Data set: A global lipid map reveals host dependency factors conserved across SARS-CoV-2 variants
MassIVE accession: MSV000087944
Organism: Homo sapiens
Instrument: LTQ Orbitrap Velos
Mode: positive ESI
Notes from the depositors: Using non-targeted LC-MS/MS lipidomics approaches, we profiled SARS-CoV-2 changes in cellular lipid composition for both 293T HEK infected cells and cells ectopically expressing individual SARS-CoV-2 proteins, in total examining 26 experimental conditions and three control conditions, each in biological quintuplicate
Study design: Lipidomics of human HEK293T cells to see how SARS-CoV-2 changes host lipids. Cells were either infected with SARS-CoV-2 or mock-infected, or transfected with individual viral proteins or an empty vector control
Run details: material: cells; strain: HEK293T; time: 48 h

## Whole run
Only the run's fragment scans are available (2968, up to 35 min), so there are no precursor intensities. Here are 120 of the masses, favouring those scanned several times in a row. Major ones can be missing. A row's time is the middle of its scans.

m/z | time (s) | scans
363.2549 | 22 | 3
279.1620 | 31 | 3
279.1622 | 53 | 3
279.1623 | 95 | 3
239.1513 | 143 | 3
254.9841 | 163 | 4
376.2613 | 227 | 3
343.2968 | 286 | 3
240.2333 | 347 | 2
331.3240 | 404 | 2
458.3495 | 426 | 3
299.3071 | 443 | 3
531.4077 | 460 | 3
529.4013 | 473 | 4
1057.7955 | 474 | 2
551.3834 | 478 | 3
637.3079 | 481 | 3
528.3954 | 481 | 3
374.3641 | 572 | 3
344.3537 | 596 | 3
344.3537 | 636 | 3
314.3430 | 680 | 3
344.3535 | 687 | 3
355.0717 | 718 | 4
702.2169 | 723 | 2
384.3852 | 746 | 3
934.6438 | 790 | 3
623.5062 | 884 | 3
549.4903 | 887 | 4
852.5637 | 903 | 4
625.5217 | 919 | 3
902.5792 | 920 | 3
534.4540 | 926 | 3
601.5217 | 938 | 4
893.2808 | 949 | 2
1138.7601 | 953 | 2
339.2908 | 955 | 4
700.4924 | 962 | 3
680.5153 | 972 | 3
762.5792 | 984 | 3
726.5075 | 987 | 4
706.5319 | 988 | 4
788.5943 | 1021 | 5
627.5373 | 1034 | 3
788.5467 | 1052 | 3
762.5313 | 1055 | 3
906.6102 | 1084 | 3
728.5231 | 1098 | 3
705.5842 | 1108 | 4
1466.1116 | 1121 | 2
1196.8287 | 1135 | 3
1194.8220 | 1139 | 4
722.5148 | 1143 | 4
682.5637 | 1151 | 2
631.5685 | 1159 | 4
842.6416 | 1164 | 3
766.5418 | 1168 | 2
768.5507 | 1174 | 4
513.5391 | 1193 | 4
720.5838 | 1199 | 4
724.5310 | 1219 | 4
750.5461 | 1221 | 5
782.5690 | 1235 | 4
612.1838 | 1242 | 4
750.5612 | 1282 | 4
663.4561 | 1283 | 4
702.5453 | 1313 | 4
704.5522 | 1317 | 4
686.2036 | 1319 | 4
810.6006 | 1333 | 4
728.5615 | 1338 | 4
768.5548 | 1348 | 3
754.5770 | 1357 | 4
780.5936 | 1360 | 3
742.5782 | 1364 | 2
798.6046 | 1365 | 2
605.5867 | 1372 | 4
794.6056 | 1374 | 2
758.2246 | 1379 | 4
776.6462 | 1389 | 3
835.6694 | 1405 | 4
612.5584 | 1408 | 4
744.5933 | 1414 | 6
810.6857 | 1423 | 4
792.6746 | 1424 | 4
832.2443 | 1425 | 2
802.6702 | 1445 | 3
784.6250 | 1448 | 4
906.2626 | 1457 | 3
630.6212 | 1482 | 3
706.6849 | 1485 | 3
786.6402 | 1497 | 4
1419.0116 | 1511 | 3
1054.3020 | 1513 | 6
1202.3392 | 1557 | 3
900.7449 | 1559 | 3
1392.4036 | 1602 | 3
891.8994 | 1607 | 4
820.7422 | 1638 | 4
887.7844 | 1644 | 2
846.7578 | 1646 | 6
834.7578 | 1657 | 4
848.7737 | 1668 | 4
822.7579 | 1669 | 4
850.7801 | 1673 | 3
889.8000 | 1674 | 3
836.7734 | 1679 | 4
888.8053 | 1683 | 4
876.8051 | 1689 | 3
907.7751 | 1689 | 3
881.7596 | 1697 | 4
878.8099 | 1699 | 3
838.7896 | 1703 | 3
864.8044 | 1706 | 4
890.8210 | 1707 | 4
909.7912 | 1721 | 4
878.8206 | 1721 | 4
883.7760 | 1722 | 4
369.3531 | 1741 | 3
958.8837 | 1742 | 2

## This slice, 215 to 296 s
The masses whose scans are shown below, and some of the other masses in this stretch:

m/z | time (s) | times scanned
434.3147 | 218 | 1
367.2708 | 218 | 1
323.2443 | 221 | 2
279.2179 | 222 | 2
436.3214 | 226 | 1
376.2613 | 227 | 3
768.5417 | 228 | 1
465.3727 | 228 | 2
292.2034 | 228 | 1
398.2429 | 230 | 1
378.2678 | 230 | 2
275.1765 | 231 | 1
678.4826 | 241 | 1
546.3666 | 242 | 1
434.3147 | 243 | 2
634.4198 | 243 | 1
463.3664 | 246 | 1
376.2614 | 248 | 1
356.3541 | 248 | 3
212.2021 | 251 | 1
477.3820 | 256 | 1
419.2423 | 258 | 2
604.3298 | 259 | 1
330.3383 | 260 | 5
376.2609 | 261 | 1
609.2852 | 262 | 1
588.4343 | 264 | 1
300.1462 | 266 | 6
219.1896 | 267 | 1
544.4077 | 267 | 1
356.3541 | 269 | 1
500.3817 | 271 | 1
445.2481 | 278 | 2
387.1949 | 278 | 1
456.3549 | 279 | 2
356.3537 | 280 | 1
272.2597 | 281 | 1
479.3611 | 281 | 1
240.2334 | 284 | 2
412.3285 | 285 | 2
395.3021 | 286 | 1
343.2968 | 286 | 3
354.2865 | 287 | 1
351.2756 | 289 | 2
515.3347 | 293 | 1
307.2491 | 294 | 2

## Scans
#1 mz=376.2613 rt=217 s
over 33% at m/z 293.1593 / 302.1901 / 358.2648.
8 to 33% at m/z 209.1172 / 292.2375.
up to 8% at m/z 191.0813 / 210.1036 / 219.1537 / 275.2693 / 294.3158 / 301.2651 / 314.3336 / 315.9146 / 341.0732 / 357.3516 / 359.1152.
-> Best ion formula, uncertain: C21H34N3O3+. This scan alone may not settle the call. Much of the strong signal is not assigned to this ion.

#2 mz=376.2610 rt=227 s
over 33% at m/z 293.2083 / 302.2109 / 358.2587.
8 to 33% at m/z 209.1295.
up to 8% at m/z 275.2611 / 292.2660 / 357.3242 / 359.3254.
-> Best ion formula, uncertain: C21H34N3O3+. This scan alone may not settle the call.

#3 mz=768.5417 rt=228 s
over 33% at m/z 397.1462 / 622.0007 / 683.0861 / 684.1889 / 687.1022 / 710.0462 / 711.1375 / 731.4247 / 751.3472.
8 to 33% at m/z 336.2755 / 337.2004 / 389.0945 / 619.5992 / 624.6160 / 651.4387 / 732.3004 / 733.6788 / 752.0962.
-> Best ion formula, uncertain: C42H70N7O6+. Another ion of the same compound would help confirm this. Much of the strong signal is not assigned to this ion.

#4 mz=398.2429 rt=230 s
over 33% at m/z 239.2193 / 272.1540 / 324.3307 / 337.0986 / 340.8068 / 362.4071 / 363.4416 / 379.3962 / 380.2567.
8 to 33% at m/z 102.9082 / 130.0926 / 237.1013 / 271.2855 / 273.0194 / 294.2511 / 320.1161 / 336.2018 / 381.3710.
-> Best ion formula, uncertain: C21H33N3NaO3+. Another ion of the same compound would help confirm this. Much of the strong signal is not assigned to this ion.

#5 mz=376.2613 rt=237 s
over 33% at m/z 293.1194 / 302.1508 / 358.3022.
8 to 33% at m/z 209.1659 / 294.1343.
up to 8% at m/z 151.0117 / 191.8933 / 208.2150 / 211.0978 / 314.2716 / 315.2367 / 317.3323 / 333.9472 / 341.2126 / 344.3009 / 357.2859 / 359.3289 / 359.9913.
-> Best ion formula, uncertain: C21H34N3O3+. This scan alone may not settle the call. Much of the strong signal is not assigned to this ion.

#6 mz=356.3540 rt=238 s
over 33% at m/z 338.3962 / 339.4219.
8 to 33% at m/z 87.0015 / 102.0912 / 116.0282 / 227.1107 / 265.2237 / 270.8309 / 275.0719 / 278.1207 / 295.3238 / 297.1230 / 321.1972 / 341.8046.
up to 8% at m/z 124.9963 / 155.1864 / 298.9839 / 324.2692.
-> Best ion formula, uncertain: C22H46NO2+. Much of the strong signal is not assigned to this ion.

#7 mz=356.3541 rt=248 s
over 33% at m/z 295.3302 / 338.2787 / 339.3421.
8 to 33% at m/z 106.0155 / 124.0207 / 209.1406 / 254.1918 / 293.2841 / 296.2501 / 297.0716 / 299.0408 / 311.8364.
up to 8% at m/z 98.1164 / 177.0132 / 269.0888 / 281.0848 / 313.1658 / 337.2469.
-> Best ion formula, uncertain: C22H46NO2+. This scan alone may not settle the call. Much of the strong signal is not assigned to this ion.

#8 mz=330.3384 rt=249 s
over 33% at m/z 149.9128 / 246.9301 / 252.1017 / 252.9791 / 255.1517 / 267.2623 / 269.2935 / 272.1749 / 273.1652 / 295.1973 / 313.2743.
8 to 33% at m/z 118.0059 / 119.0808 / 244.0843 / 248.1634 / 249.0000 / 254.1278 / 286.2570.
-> Best ion formula, uncertain: C20H44NO2+. Much of the strong signal is not assigned to this ion.

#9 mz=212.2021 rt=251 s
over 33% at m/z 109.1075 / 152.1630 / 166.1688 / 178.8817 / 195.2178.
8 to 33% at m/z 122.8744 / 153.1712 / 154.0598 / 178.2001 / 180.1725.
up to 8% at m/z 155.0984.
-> Best ion formula, uncertain: C13H26NO+. This scan alone may not settle the call. Much of the strong signal is not assigned to this ion.

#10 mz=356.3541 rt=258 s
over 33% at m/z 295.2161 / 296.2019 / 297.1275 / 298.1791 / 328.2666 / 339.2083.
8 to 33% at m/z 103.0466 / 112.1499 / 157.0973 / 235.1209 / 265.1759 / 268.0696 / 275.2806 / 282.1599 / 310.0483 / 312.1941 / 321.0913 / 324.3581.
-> Best ion formula, uncertain: C22H46NO2+. Much of the strong signal is not assigned to this ion.

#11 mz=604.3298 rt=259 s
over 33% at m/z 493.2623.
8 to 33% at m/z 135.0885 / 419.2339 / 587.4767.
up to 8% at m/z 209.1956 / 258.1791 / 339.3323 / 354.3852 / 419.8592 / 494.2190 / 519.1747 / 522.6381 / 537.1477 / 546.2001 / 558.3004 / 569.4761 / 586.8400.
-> [M+NH4]+ of C36H42O7; best candidate, uncertain: CC(C)(c1ccc(O)cc1)c1ccc(OCC(O)COc2ccc(C(C)(C)c3ccc(OCC(O)CO)cc3)cc2)cc1. This scan alone may not settle the call.
Candidates for C36H42O7 [M+NH4]+, with the chance of each: CC(C)(c1ccc(O)cc1)c1ccc(OCC(O)COc2ccc(C(C)(C)c3ccc(OCC(O)CO)cc3)cc2)cc1, p=0.69; CC(C)(c1ccc(OCC(O)CO)cc1)c1ccc(Oc2ccc(C(C)(C)c3ccc(OCC(O)CO)cc3)cc2)cc1, p=0.03; other, p=0.28
Peak formulas, by exact mass: 493.2623: C30H37O6+

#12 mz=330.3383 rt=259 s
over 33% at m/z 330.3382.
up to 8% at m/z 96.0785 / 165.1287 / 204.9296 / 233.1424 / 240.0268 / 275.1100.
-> Best ion formula, uncertain: C20H44NO2+. This scan alone may not settle the call.

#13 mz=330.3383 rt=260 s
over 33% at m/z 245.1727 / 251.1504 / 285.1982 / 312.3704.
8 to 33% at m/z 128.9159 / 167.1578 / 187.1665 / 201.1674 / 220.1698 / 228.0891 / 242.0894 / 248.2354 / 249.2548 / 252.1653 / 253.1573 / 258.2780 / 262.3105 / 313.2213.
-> Best ion formula, uncertain: C20H44NO2+. Much of the strong signal is not assigned to this ion.

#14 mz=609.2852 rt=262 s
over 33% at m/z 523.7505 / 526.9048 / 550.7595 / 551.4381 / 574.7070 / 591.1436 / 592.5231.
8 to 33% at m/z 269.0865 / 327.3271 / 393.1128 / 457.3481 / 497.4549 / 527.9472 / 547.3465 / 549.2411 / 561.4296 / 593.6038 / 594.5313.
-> Appears at about the same time as scan 11, and together they fit one molecule, C36H42O7, as [M+NH4]+ there and [M+Na]+ here. So this ion is probably C36H42NaO7+.

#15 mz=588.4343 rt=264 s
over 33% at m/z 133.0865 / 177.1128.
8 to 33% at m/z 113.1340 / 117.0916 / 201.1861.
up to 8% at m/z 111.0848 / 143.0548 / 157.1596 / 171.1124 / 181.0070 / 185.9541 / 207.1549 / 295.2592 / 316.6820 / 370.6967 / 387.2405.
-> Small ions: 157.1596 C10H21O+, 133.0865 C6H13O3+, 117.0916 C6H13O2+. Commonly read as 133.0865 (polyethylene glycol unit), though other structures fit.

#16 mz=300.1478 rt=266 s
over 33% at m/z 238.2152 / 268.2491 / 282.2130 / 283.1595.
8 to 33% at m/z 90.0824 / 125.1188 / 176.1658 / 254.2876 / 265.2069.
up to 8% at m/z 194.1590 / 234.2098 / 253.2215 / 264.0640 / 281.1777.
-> Best ion formula, uncertain: C14H23ClN3O2+. This scan alone may not settle the call. Much of the strong signal is not assigned to this ion.

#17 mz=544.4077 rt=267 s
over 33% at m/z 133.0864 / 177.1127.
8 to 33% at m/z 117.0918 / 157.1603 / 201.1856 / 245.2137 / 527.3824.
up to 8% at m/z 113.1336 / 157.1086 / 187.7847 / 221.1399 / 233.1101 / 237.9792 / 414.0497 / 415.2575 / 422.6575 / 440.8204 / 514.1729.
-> [M+NH4]+ of C26H54O10; best candidate, uncertain: CCCCCCCCOCCOCCOCCOCCOCCOCCOCCOCCOCCO.
Candidates for C26H54O10 [M+NH4]+, with the chance of each: CCCCCCCCOCCOCCOCCOCCOCCOCCOCCOCCOCCO, p=0.53; CCCCC(CC)COCCOCCOCCOCCOCCOCCOCCOCCOCCO, p=0.06; other, p=0.41
Peak formulas, by exact mass: 527.3824: C26H55O10+ (loss of NH3); 221.1399: C10H21O5+; 201.1856: C12H25O2+; 177.1127: C8H17O4+; 157.1603: C10H21O+; 133.0864: C6H13O3+; 117.0918: C6H13O2+; 113.1336: C8H17+

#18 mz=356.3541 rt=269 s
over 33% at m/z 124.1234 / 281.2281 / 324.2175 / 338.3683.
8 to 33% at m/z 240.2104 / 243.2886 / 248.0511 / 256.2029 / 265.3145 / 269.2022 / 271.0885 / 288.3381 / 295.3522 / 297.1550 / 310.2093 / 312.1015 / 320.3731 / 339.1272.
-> Best ion formula, uncertain: C22H46NO2+. Much of the strong signal is not assigned to this ion.

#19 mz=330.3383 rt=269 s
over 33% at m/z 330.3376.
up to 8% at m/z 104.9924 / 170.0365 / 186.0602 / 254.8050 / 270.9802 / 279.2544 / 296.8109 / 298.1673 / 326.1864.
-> Best ion formula, uncertain: C20H44NO2+.

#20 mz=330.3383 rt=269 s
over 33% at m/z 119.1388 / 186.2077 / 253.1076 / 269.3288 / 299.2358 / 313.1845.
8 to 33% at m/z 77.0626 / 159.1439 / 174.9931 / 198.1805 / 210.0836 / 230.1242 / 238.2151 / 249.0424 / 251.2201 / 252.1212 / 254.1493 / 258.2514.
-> Best ion formula, uncertain: C20H44NO2+. Much of the strong signal is not assigned to this ion.

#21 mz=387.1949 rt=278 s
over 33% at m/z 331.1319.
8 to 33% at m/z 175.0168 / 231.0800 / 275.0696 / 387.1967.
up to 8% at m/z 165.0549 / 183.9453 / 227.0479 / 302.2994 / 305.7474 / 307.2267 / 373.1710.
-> Candidate ion formulas, none certain: C24H28NaO3+, score 0.09. Mass differences fit C4H8 to 331.1319.

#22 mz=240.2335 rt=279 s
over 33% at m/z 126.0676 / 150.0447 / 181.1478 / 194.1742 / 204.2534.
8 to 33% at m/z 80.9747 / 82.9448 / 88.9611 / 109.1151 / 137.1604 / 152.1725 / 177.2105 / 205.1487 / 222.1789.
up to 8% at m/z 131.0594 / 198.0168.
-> Best ion formula, uncertain: C15H30NO+. This scan alone may not settle the call. Much of the strong signal is not assigned to this ion.

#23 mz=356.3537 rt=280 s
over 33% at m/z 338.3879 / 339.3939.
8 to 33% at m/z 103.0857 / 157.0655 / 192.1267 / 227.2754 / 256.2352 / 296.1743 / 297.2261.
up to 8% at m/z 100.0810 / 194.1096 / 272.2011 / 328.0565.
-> The ion is C22H46NO2+. Much of the strong signal is not assigned to this ion.

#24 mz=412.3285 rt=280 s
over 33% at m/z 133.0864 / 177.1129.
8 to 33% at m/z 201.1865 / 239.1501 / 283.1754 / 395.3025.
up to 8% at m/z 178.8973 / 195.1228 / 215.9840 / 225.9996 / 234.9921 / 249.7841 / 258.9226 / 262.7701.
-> [M+NH4]+ of C20H42O7; best candidate, uncertain: CCCCCCCCOCCOCCOCCOCCOCCOCCO. Class: Organooxygen compounds.
Candidates for C20H42O7 [M+NH4]+, with the chance of each: CCCCCCCCOCCOCCOCCOCCOCCOCCO, p=0.52; other, p=0.48
Peak formulas, by exact mass: 395.3025: C20H43O7+ (loss of NH3); 283.1754: C12H27O7+; 239.1501: C10H23O6+; 201.1865: C12H25O2+; 195.1228: C8H19O5+; 177.1129: C8H17O4+; 133.0864: C6H13O3+

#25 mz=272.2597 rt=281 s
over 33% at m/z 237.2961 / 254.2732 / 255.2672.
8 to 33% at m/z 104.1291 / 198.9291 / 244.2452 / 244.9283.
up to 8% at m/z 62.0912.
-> The ion is C16H34NO2+. Much of the strong signal is not assigned to this ion.

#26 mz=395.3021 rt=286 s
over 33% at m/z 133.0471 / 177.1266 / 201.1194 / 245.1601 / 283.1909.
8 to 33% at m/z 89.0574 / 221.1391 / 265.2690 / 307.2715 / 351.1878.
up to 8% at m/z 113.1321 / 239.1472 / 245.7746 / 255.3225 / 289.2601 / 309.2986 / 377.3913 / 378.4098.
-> Appears at about the same time as scan 24, and the two masses fit one molecule, C20H42O7, as [M+NH4]+ there and [M+H]+ here. That would make the ion C20H43O7+.

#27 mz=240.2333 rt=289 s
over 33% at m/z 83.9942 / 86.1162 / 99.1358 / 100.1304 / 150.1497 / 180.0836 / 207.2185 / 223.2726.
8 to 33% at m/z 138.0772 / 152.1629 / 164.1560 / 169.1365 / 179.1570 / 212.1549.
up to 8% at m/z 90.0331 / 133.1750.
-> Best ion formula, uncertain: C15H30NO+. This scan alone may not settle the call. Much of the strong signal is not assigned to this ion.

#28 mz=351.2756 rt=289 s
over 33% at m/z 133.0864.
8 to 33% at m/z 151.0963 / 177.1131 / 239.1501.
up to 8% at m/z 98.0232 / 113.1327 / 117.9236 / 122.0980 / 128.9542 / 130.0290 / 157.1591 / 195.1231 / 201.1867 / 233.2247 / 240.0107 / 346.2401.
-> [M+H]+ of C18H38O6; best candidate, uncertain: 3,6,9,12,15-Pentaoxatricosan-1-ol, CCCCCCCCOCCOCCOCCOCCOCCO. Class: Organooxygen compounds.
Candidates for C18H38O6 [M+H]+, with the chance of each: 3,6,9,12,15-Pentaoxatricosan-1-ol, CCCCCCCCOCCOCCOCCOCCOCCO, p=0.70; other, p=0.30
Peak formulas, by exact mass: 239.1501: C10H23O6+; 201.1867: C12H25O2+; 195.1231: C8H19O5+; 177.1131: C8H17O4+; 157.1591: C10H21O+; 151.0963: C6H15O4+; 133.0864: C6H13O3+; 113.1327: C8H17+

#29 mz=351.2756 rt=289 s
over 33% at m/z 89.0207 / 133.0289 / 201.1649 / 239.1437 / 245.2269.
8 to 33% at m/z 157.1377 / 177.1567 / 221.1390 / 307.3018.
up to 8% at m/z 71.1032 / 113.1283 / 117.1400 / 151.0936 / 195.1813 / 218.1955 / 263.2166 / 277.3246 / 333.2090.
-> Best ion formula, uncertain: C18H39O6+. Much of the strong signal is not assigned to this ion.

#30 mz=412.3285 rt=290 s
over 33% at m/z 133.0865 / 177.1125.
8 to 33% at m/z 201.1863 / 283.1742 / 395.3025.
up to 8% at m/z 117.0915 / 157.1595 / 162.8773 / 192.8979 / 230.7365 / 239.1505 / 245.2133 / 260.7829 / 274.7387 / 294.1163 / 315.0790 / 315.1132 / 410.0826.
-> Best ion formula, uncertain: C20H46NO7+. Another ion of the same compound would help confirm this.
Peak formulas, by exact mass: 395.3025: C20H43O7+ (loss of NH3); 239.1505: C10H23O6+; 201.1863: C12H25O2+; 177.1125: C8H17O4+; 157.1595: C10H21O+; 133.0865: C6H13O3+; 117.0915: C6H13O2+

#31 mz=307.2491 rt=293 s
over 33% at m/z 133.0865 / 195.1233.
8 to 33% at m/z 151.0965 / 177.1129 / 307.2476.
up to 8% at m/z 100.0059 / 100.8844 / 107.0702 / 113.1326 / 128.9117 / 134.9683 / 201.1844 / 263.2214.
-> Likely CCCCCCCCOCCOCCOCCOCCO (C16H34O5, [M+H]+).
Candidates for C16H34O5 [M+H]+, with the chance of each: CCCCCCCCOCCOCCOCCOCCO, p=0.82; other, p=0.18
Peak formulas, by exact mass: 307.2476: C16H35O5+ (precursor); 195.1233: C8H19O5+; 177.1129: C8H17O4+; 151.0965: C6H15O4+; 133.0865: C6H13O3+; 113.1326: C8H17+; 107.0702: C4H11O3+

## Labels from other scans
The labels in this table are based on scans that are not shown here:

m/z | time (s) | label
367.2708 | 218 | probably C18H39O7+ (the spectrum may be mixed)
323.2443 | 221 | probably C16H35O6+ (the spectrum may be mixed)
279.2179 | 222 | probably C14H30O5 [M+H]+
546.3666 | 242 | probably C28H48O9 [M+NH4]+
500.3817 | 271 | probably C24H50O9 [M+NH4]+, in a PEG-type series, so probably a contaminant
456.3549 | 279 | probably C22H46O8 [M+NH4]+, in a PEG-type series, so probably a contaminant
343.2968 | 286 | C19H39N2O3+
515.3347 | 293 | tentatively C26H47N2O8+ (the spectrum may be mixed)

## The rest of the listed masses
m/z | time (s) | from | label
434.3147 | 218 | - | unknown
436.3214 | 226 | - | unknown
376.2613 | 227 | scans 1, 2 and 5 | tentatively C21H34N3O3+ (the spectrum may be mixed)
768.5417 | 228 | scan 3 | tentatively C42H70N7O6+ (the spectrum may be mixed)
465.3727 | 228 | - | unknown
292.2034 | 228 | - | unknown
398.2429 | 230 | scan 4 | tentatively C21H33N3NaO3+ (the spectrum may be mixed)
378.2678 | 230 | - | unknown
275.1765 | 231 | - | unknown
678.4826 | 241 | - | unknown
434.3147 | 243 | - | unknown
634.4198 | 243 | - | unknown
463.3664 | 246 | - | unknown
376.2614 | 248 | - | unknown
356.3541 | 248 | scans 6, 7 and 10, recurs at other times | tentatively C22H46NO2+ (the spectrum may be mixed) (perhaps background, or a peak's tail)
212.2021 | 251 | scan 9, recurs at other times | tentatively C13H26NO+ (the spectrum may be mixed) (perhaps background, or a peak's tail)
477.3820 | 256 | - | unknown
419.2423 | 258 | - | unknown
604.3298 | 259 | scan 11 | tentatively CC(C)(c1ccc(O)cc1)c1ccc(OCC(O)COc2ccc(C(C)(C)c3ccc(OCC(O)CO)cc3)cc2)cc1, C36H42O7 [M+NH4]+, usually a lab contaminant
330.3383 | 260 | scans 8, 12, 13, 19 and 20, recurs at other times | tentatively C20H44NO2+ (the spectrum may be mixed) (perhaps background, or a peak's tail)
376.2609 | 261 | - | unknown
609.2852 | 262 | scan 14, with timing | probably [M+Na]+ of the molecule that gives 604.3298 (C36H42O7), usually a lab contaminant
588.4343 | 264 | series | probably an ethoxylated polymer, in a series with steps of C2H4O
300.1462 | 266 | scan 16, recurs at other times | tentatively C14H23ClN3O2+ (the spectrum may be mixed) (perhaps background, or a peak's tail)
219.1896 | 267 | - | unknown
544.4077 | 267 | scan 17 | tentatively CCCCCCCCOCCOCCOCCOCCOCCOCCOCCOCCOCCO, C26H54O10 [M+NH4]+, usually a lab contaminant
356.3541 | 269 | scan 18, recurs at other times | tentatively C22H46NO2+ (the spectrum may be mixed) (perhaps background, or a peak's tail)
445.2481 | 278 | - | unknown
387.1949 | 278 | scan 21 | unknown
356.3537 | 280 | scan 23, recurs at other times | probably C22H46NO2+ (the spectrum may be mixed) (perhaps background, or a peak's tail)
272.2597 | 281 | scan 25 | probably C16H34NO2+ (the spectrum may be mixed)
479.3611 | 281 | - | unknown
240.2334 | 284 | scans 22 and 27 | tentatively C15H30NO+ (the spectrum may be mixed)
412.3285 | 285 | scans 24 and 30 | tentatively CCCCCCCCOCCOCCOCCOCCOCCOCCO, C20H42O7 [M+NH4]+, usually a lab contaminant
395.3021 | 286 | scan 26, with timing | probably [M+H]+ of the molecule that gives 412.3285 (tentatively CCCCCCCCOCCOCCOCCOCCOCCOCCO), usually a lab contaminant
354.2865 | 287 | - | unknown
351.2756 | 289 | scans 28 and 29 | tentatively 3,6,9,12,15-Pentaoxatricosan-1-ol, C18H38O6 [M+H]+, usually a lab contaminant
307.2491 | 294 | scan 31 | likely CCCCCCCCOCCOCCOCCOCCO, C16H34O5 [M+H]+, usually a lab contaminant

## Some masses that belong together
- At 259 s, 2 masses probably come from one molecule, tentatively CC(C)(c1ccc(O)cc1)c1ccc(OCC(O)COc2ccc(C(C)(C)c3ccc(OCC(O)CO)cc3)cc2)cc1 (C36H42O7), usually a lab contaminant: 604.3298 [M+NH4]+ and 609.2852 [M+Na]+.
- At 285 s, 2 masses probably come from one molecule, tentatively CCCCCCCCOCCOCCOCCOCCOCCOCCO (C20H42O7), usually a lab contaminant: 412.3285 [M+NH4]+ and 395.3021 [M+H]+.